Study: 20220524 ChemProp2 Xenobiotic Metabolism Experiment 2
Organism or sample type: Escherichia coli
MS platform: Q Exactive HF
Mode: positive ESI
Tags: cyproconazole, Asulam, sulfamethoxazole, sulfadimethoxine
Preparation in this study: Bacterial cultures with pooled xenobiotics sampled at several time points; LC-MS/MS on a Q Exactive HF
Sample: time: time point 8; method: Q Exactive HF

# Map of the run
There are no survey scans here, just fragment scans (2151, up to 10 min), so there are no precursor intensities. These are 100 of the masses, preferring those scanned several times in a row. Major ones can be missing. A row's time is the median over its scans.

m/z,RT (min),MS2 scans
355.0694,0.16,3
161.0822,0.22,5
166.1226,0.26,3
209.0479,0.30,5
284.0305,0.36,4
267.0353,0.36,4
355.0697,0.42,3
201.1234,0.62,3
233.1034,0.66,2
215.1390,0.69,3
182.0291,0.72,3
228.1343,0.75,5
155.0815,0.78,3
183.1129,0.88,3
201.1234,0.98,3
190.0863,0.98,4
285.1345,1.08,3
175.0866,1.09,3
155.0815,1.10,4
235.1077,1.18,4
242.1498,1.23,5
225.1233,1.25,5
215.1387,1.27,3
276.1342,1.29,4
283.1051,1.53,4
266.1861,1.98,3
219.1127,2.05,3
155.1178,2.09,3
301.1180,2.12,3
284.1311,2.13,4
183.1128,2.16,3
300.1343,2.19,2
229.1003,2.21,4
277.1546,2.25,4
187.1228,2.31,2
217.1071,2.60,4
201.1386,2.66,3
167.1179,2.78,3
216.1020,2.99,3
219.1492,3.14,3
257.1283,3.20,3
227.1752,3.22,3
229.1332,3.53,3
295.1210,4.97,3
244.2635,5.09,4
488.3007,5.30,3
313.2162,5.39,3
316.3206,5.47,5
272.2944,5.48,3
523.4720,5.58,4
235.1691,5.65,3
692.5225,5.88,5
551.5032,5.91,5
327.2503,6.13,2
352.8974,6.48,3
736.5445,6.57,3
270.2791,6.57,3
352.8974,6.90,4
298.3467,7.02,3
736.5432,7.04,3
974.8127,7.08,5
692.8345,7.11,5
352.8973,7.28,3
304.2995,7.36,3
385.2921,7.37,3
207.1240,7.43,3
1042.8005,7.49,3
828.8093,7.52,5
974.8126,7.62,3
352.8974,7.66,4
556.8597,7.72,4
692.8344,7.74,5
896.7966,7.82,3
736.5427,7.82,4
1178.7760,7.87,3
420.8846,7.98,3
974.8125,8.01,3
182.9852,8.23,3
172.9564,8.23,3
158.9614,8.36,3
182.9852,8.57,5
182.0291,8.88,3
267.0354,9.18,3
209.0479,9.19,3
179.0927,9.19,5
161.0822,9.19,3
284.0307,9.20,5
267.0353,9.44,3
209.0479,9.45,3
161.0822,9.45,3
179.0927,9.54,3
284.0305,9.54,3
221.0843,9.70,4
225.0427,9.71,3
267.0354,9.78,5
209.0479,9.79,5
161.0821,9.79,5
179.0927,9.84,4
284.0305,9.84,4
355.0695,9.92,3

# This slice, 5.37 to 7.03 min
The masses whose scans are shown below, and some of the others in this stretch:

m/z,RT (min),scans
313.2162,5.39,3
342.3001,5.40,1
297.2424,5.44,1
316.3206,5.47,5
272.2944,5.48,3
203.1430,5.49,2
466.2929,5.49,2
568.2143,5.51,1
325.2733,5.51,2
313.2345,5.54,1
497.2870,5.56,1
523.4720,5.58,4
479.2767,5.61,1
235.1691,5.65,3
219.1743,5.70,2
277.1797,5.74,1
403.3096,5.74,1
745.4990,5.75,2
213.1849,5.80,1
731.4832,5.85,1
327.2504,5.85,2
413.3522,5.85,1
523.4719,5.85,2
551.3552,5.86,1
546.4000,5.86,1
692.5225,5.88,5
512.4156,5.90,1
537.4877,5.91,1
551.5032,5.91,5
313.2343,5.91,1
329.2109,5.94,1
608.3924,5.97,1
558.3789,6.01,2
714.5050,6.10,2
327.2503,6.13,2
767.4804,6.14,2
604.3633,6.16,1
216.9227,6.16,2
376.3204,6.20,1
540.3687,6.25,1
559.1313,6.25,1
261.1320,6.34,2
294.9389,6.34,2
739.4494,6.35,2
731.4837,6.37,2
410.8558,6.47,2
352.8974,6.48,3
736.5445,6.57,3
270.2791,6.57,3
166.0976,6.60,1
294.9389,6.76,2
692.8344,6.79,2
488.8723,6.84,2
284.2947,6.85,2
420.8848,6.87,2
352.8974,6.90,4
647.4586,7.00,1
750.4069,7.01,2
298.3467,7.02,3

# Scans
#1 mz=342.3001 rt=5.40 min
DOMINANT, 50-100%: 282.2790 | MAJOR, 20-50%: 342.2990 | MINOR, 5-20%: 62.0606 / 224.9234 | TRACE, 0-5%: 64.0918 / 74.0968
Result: Composition C20H40NO3+; not identified further. Estimated probability 0.98.
Fragment ions:
- 342.2990: precursor
- 282.2790: C18H36NO+ (C2H4O2 lost)
- 74.0968: C4H12N+
- 62.0606: C2H8NO+
Ranked candidates for C20H39NO3 [M+H]+:
- 2-(hexadecanoylamino)ethyl acetate, CCCCCCCCCCCCCCCC(=O)NCCOC(C)=O 0.14
- 18-acetamidooctadecanoic acid, CC(=O)NCCCCCCCCCCCCCCCCCC(=O)O 0.07
- something else 0.79

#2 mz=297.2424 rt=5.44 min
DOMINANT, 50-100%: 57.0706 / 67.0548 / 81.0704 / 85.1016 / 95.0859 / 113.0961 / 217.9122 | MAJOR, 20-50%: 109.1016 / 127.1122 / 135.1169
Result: Composition C18H33O3+; not identified further. Estimated probability 1.00.
Fragment ions:
- 135.1169: C10H15+
- 127.1122: C8H15O+
- 113.0961: C7H13O+
- 109.1016: C8H13+
- 95.0859: C7H11+
- 85.1016: C6H13+
- 81.0704: C6H9+
- 67.0548: C5H7+
- 57.0706: C4H9+

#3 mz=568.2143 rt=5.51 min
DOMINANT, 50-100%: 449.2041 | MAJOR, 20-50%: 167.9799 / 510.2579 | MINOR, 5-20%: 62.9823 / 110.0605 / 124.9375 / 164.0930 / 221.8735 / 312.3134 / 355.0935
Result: Fragments with one fitting formula: 164.0930 C7H10N5+, 110.0605 C6H8NO+.

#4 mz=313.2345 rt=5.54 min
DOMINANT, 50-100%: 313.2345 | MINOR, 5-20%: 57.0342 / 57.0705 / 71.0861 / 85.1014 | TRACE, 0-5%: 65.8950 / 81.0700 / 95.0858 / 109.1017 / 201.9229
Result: C16H34NaO4+; most likely C16H34O4 as [M+Na]+. No structure assigned. Estimated probability 0.92. Class: Organooxygen compounds. This ion alone may not settle the call.
Fragment ions:
- 313.2345: precursor
- 109.1017: C8H13+
- 95.0858: C7H11+
- 85.1014: C6H13+
- 81.0700: C6H9+
- 71.0861: C5H11+
- 57.0705: C4H9+
- 57.0342: C3H5O+

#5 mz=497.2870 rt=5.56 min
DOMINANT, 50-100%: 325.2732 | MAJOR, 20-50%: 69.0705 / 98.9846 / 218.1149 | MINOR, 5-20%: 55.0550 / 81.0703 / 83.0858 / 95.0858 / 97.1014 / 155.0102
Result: Tentatively the lipid LPG 17:1 (C23H45O9P, [M+H]+). Estimated probability 0.59.
Fragment ions:
- 325.2732: C20H37O3+
- 155.0102: C3H8O5P+
- 98.9846: H4O4P+
- 97.1014: C7H13+
- 95.0858: C7H11+
- 83.0858: C6H11+
- 81.0703: C6H9+
- 69.0705: C5H9+
- 55.0550: C4H7+

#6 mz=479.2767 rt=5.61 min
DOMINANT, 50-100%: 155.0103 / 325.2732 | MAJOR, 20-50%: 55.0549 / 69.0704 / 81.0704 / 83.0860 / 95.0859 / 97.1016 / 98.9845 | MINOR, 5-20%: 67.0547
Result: Comes out with scan 5, and together they fit one molecule, C23H45O9P, as [M+H]+ there and [M+H-H2O]+ here. That would make the ion C23H44O8P+.
Fragment ions:
- 325.2732: C20H37O3+
- 155.0103: C3H8O5P+
- 98.9845: H4O4P+
- 97.1016: C7H13+
- 95.0859: C7H11+
- 83.0860: C6H11+
- 81.0704: C6H9+
- 69.0704: C5H9+
- 67.0547: C5H7+
- 55.0549: C4H7+

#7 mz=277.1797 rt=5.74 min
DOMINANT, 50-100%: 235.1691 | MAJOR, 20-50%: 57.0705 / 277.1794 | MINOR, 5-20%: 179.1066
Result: Composition C17H25O3+; not identified further. Estimated probability 0.99.
Fragment ions:
- 277.1794: precursor
- 235.1691: C15H23O2+ (C2H2O lost)
- 179.1066: C11H15O2+ (C6H10O lost)
- 57.0705: C4H9+

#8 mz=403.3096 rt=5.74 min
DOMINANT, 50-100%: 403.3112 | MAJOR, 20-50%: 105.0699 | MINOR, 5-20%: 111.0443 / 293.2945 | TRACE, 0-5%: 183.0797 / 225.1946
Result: Fragments with one fitting formula: 111.0443 C6H7O2+, 105.0699 C8H9+.

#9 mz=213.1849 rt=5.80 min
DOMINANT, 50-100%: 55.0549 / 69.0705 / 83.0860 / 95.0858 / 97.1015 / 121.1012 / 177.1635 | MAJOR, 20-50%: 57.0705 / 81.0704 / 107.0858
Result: Composition C13H25O2+; not identified further. Estimated probability 1.00.
Fragment ions:
- 177.1635: C13H21+ (2 H2O lost)
- 107.0858: C8H11+
- 97.1015: C7H13+
- 95.0858: C7H11+
- 83.0860: C6H11+
- 81.0704: C6H9+
- 69.0705: C5H9+
- 57.0705: C4H9+
- 55.0549: C4H7+
Ranked candidates:
- 13-Hydroxytridecanoic acid, O=C(O)CCCCCCCCCCCCO as [M+H-H2O]+ 0.04
- delta-Tridecalactone, CCCCCCCCC1CCCC(=O)O1 as [M+H]+ 0.04
- 8-hydroxytridecanoic acid, CCCCCC(O)CCCCCCC(=O)O as [M+H-H2O]+ 0.03
- something else 0.89

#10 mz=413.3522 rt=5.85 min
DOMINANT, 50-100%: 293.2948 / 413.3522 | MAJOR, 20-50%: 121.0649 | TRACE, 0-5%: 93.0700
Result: C27H45N2O+; most likely C27H44N2O as [M+H]+. No structure assigned. Estimated probability 0.74. Class: Phenols.
Fragment ions:
- 413.3522: precursor
- 293.2948: C19H37N2+
- 121.0649: C8H9O+
- 93.0700: C7H9+

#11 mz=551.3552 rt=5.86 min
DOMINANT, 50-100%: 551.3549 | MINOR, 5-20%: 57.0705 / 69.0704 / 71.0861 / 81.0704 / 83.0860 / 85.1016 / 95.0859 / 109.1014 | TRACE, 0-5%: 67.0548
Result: C29H52NaO8+; most likely C29H52O8 as [M+Na]+. No structure assigned. Estimated probability 0.99. Class: Benzene and substituted derivatives.
Fragment ions:
- 551.3549: precursor
- 109.1014: C8H13+
- 95.0859: C7H11+
- 85.1016: C6H13+
- 83.0860: C6H11+
- 81.0704: C6H9+
- 71.0861: C5H11+
- 69.0704: C5H9+
- 67.0548: C5H7+
- 57.0705: C4H9+
Ranked candidates for C29H52O8 [M+Na]+:
- CCCCCCC(C)(C)c1ccc(OCCOCCOCCOCCOCCOCCOCCO)cc1 0.16
- something else 0.84

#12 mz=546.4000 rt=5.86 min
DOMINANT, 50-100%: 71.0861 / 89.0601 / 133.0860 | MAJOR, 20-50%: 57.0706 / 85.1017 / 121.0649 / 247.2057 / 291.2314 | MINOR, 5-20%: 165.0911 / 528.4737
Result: Elutes with scan 11, and together they fit one molecule, C29H52O8, as [M+Na]+ there and [M+NH4]+ here. [M+NH4]+ of C29H52O8; best candidate, uncertain: CCCCCCCCCc1ccc(OCCOCCOCCOCCOCCOCCOCCO)cc1. Estimated probability 0.53. Class: Phenol ethers.
Fragment ions:
- 291.2314: C19H31O2+
- 247.2057: C17H27O+
- 165.0911: C10H13O2+
- 121.0649: C8H9O+
- 85.1017: C6H13+
- 71.0861: C5H11+
- 57.0706: C4H9+
Ranked candidates for C29H52O8 [M+NH4]+:
- CCCCCCCCCc1ccc(OCCOCCOCCOCCOCCOCCOCCO)cc1 0.53
- CCCCCCC(C)(C)c1ccc(OCCOCCOCCOCCOCCOCCOCCO)cc1 0.09
- CCC(C)CCC(CC)c1ccc(OCCOCCOCCOCCOCCOCCOCCO)cc1 0.04
- something else 0.34

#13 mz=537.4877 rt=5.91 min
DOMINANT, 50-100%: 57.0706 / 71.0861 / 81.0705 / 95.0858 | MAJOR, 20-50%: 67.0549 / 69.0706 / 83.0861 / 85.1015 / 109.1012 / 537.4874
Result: Ion formula probably C34H65O4+.
Fragment ions:
- 537.4874: precursor
- 109.1012: C8H13+
- 95.0858: C7H11+
- 85.1015: C6H13+
- 83.0861: C6H11+
- 81.0705: C6H9+
- 71.0861: C5H11+
- 69.0706: C5H9+
- 67.0549: C5H7+
- 57.0706: C4H9+

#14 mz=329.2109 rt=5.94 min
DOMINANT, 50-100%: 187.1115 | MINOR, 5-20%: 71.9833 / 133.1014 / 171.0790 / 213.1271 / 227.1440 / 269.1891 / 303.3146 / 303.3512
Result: C21H29O3+; most likely C21H28O3 as [M+H]+. No structure assigned. Estimated probability 0.96.
Fragment ions:
- 227.1440: C16H19O+
- 213.1271: C15H17O+
- 187.1115: C13H15O+
- 133.1014: C10H13+
Ranked candidates for C21H28O3 [M+H]+:
- methyl 7-oxodehydroabietate, COC(=O)C1(C)CCCC2(C)c3ccc(C(C)C)cc3C(=O)CC12 0.49
- COC(=O)C1(C)CCCC2(C)c3cc(O)c(C(C)C)cc3C=CC12 0.14
- C=C(C)c1cc(O)cc2c1CCC1C(C)(C(=O)OC)CCCC21C 0.06
- something else 0.31

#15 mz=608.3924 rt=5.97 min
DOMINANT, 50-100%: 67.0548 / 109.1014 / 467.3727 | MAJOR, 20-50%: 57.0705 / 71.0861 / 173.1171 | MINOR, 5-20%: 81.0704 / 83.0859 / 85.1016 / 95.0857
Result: Composition C30H59NO9P+; not identified further. Estimated probability 0.99. Class: Glycerophospholipids.
Fragment ions:
- 467.3727: C28H51O5+
- 173.1171: C9H17O3+
- 109.1014: C8H13+
- 95.0857: C7H11+
- 85.1016: C6H13+
- 83.0859: C6H11+
- 81.0704: C6H9+
- 71.0861: C5H11+
- 67.0548: C5H7+
- 57.0705: C4H9+

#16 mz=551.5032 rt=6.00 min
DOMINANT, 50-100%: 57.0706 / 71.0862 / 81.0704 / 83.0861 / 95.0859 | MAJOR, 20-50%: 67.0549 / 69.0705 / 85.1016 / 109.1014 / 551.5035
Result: Composition C35H67O4+; not identified further. Estimated probability 1.00. Class: Glycerolipids.
Fragment ions:
- 551.5035: precursor
- 109.1014: C8H13+
- 95.0859: C7H11+
- 85.1016: C6H13+
- 83.0861: C6H11+
- 81.0704: C6H9+
- 71.0862: C5H11+
- 69.0705: C5H9+
- 67.0549: C5H7+
- 57.0706: C4H9+

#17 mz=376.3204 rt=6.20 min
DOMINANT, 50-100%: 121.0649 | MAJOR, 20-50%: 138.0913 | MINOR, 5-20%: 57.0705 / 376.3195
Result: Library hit: CCCCCCCCCCCCCCCC(=O)NCCc1ccc(O)cc1; C24H41NO2; [M+H]+. Alternative with the same formula: N-(3-Methoxybenzyl)palmitamide.
Fragment ions:
- 376.3195: precursor
- 138.0913: C8H12NO+
- 121.0649: C8H9O+
- 57.0705: C4H9+

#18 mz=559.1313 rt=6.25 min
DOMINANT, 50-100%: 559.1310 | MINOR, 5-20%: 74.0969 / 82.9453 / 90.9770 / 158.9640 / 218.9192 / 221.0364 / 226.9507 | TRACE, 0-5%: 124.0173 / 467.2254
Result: Fragments with one fitting formula: 74.0969 C4H12N+.

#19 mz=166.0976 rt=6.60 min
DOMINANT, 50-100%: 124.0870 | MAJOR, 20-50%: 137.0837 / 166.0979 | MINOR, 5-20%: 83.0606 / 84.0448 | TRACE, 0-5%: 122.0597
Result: C8H12N3O+; most likely C8H11N3O as [M+H]+. No structure assigned. Estimated probability 0.88.
Fragment ions:
- 166.0979: precursor
- 124.0870: C6H10N3+ (C2H2O lost)
- 122.0597: C7H8NO+ (CH4N2 lost)
- 84.0448: C4H6NO+ (C4H6N2 lost)
- 83.0606: C4H7N2+ (C4H5NO lost)

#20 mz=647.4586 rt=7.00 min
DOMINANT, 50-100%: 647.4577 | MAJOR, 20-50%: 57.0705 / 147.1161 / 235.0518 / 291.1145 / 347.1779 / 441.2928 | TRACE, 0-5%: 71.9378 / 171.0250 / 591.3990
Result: C42H64O3P+; most likely C42H63O3P as [M+H]+. No structure assigned. Estimated probability 0.93.
Fragment ions:
- 647.4577: precursor
- 347.1779: C20H28O3P+
- 291.1145: C16H20O3P+
- 235.0518: C12H12O3P+
- 147.1161: C11H15+
- 57.0705: C4H9+

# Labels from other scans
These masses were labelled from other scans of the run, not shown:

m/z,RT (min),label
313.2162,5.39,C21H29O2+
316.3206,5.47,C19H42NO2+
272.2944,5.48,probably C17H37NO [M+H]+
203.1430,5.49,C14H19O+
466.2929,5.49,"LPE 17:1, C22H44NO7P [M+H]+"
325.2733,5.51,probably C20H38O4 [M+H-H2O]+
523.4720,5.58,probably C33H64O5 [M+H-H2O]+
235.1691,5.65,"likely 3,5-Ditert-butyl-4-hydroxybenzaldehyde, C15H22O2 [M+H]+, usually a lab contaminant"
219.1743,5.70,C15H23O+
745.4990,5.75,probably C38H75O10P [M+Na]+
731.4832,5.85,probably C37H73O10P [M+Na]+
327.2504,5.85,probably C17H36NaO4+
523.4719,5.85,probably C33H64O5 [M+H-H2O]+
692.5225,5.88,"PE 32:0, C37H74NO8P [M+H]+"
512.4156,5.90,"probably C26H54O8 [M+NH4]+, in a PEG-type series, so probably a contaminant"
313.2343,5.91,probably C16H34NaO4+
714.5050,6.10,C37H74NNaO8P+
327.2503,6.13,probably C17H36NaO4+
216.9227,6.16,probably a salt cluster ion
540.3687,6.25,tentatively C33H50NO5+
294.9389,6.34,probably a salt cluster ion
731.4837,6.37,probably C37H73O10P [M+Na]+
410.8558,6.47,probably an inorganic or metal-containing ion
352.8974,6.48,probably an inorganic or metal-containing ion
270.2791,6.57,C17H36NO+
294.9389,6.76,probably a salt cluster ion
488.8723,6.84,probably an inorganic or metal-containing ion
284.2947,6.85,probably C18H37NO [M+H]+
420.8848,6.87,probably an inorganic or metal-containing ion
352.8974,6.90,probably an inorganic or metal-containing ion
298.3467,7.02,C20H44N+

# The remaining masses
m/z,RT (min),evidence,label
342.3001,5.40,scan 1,C20H40NO3+
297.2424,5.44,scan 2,C18H33O3+
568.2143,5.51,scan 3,unassigned
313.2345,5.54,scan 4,probably C16H34O4 [M+Na]+
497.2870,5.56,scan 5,"tentatively LPG 17:1, C23H45O9P [M+H]+"
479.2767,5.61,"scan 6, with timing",probably [M+H-H2O]+ of the molecule that gives 497.2870 (tentatively LPG 17:1)
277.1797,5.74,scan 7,C17H25O3+
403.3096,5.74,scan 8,unassigned
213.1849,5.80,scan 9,C13H25O2+
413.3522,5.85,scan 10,probably C27H44N2O [M+H]+
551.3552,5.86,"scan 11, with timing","probably [M+Na]+ of the molecule that gives 546.4000 (tentatively CCCCCCCCCc1ccc(OCCOCCOCCOCCOCCOCCOCCO)cc1), usually a lab contaminant"
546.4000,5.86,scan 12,"tentatively CCCCCCCCCc1ccc(OCCOCCOCCOCCOCCOCCOCCO)cc1, C29H52O8 [M+NH4]+, usually a lab contaminant"
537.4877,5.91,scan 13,tentatively C34H65O4+
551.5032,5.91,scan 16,C35H67O4+
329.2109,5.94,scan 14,probably C21H28O3 [M+H]+
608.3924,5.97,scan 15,C30H59NO9P+
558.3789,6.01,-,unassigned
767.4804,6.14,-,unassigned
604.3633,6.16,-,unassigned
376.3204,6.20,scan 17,"putatively CCCCCCCCCCCCCCCC(=O)NCCc1ccc(O)cc1 or an isomer, C24H41NO2 [M+H]+"
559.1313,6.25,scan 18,unassigned
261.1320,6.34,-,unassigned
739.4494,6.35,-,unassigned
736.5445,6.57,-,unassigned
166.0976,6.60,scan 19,probably C8H11N3O [M+H]+
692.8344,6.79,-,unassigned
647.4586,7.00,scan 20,probably C42H63O3P [M+H]+
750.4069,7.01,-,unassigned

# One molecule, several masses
- At 5.56 min, 2 masses probably come from one molecule, tentatively LPG 17:1 (C23H45O9P): 497.2870 [M+H]+ and 479.2767 [M+H-H2O]+.
- At 5.86 min, 2 masses probably come from one molecule, tentatively CCCCCCCCCc1ccc(OCCOCCOCCOCCOCCOCCOCCO)cc1 (C29H52O8), usually a lab contaminant: 546.4000 [M+NH4]+ and 551.3552 [M+Na]+.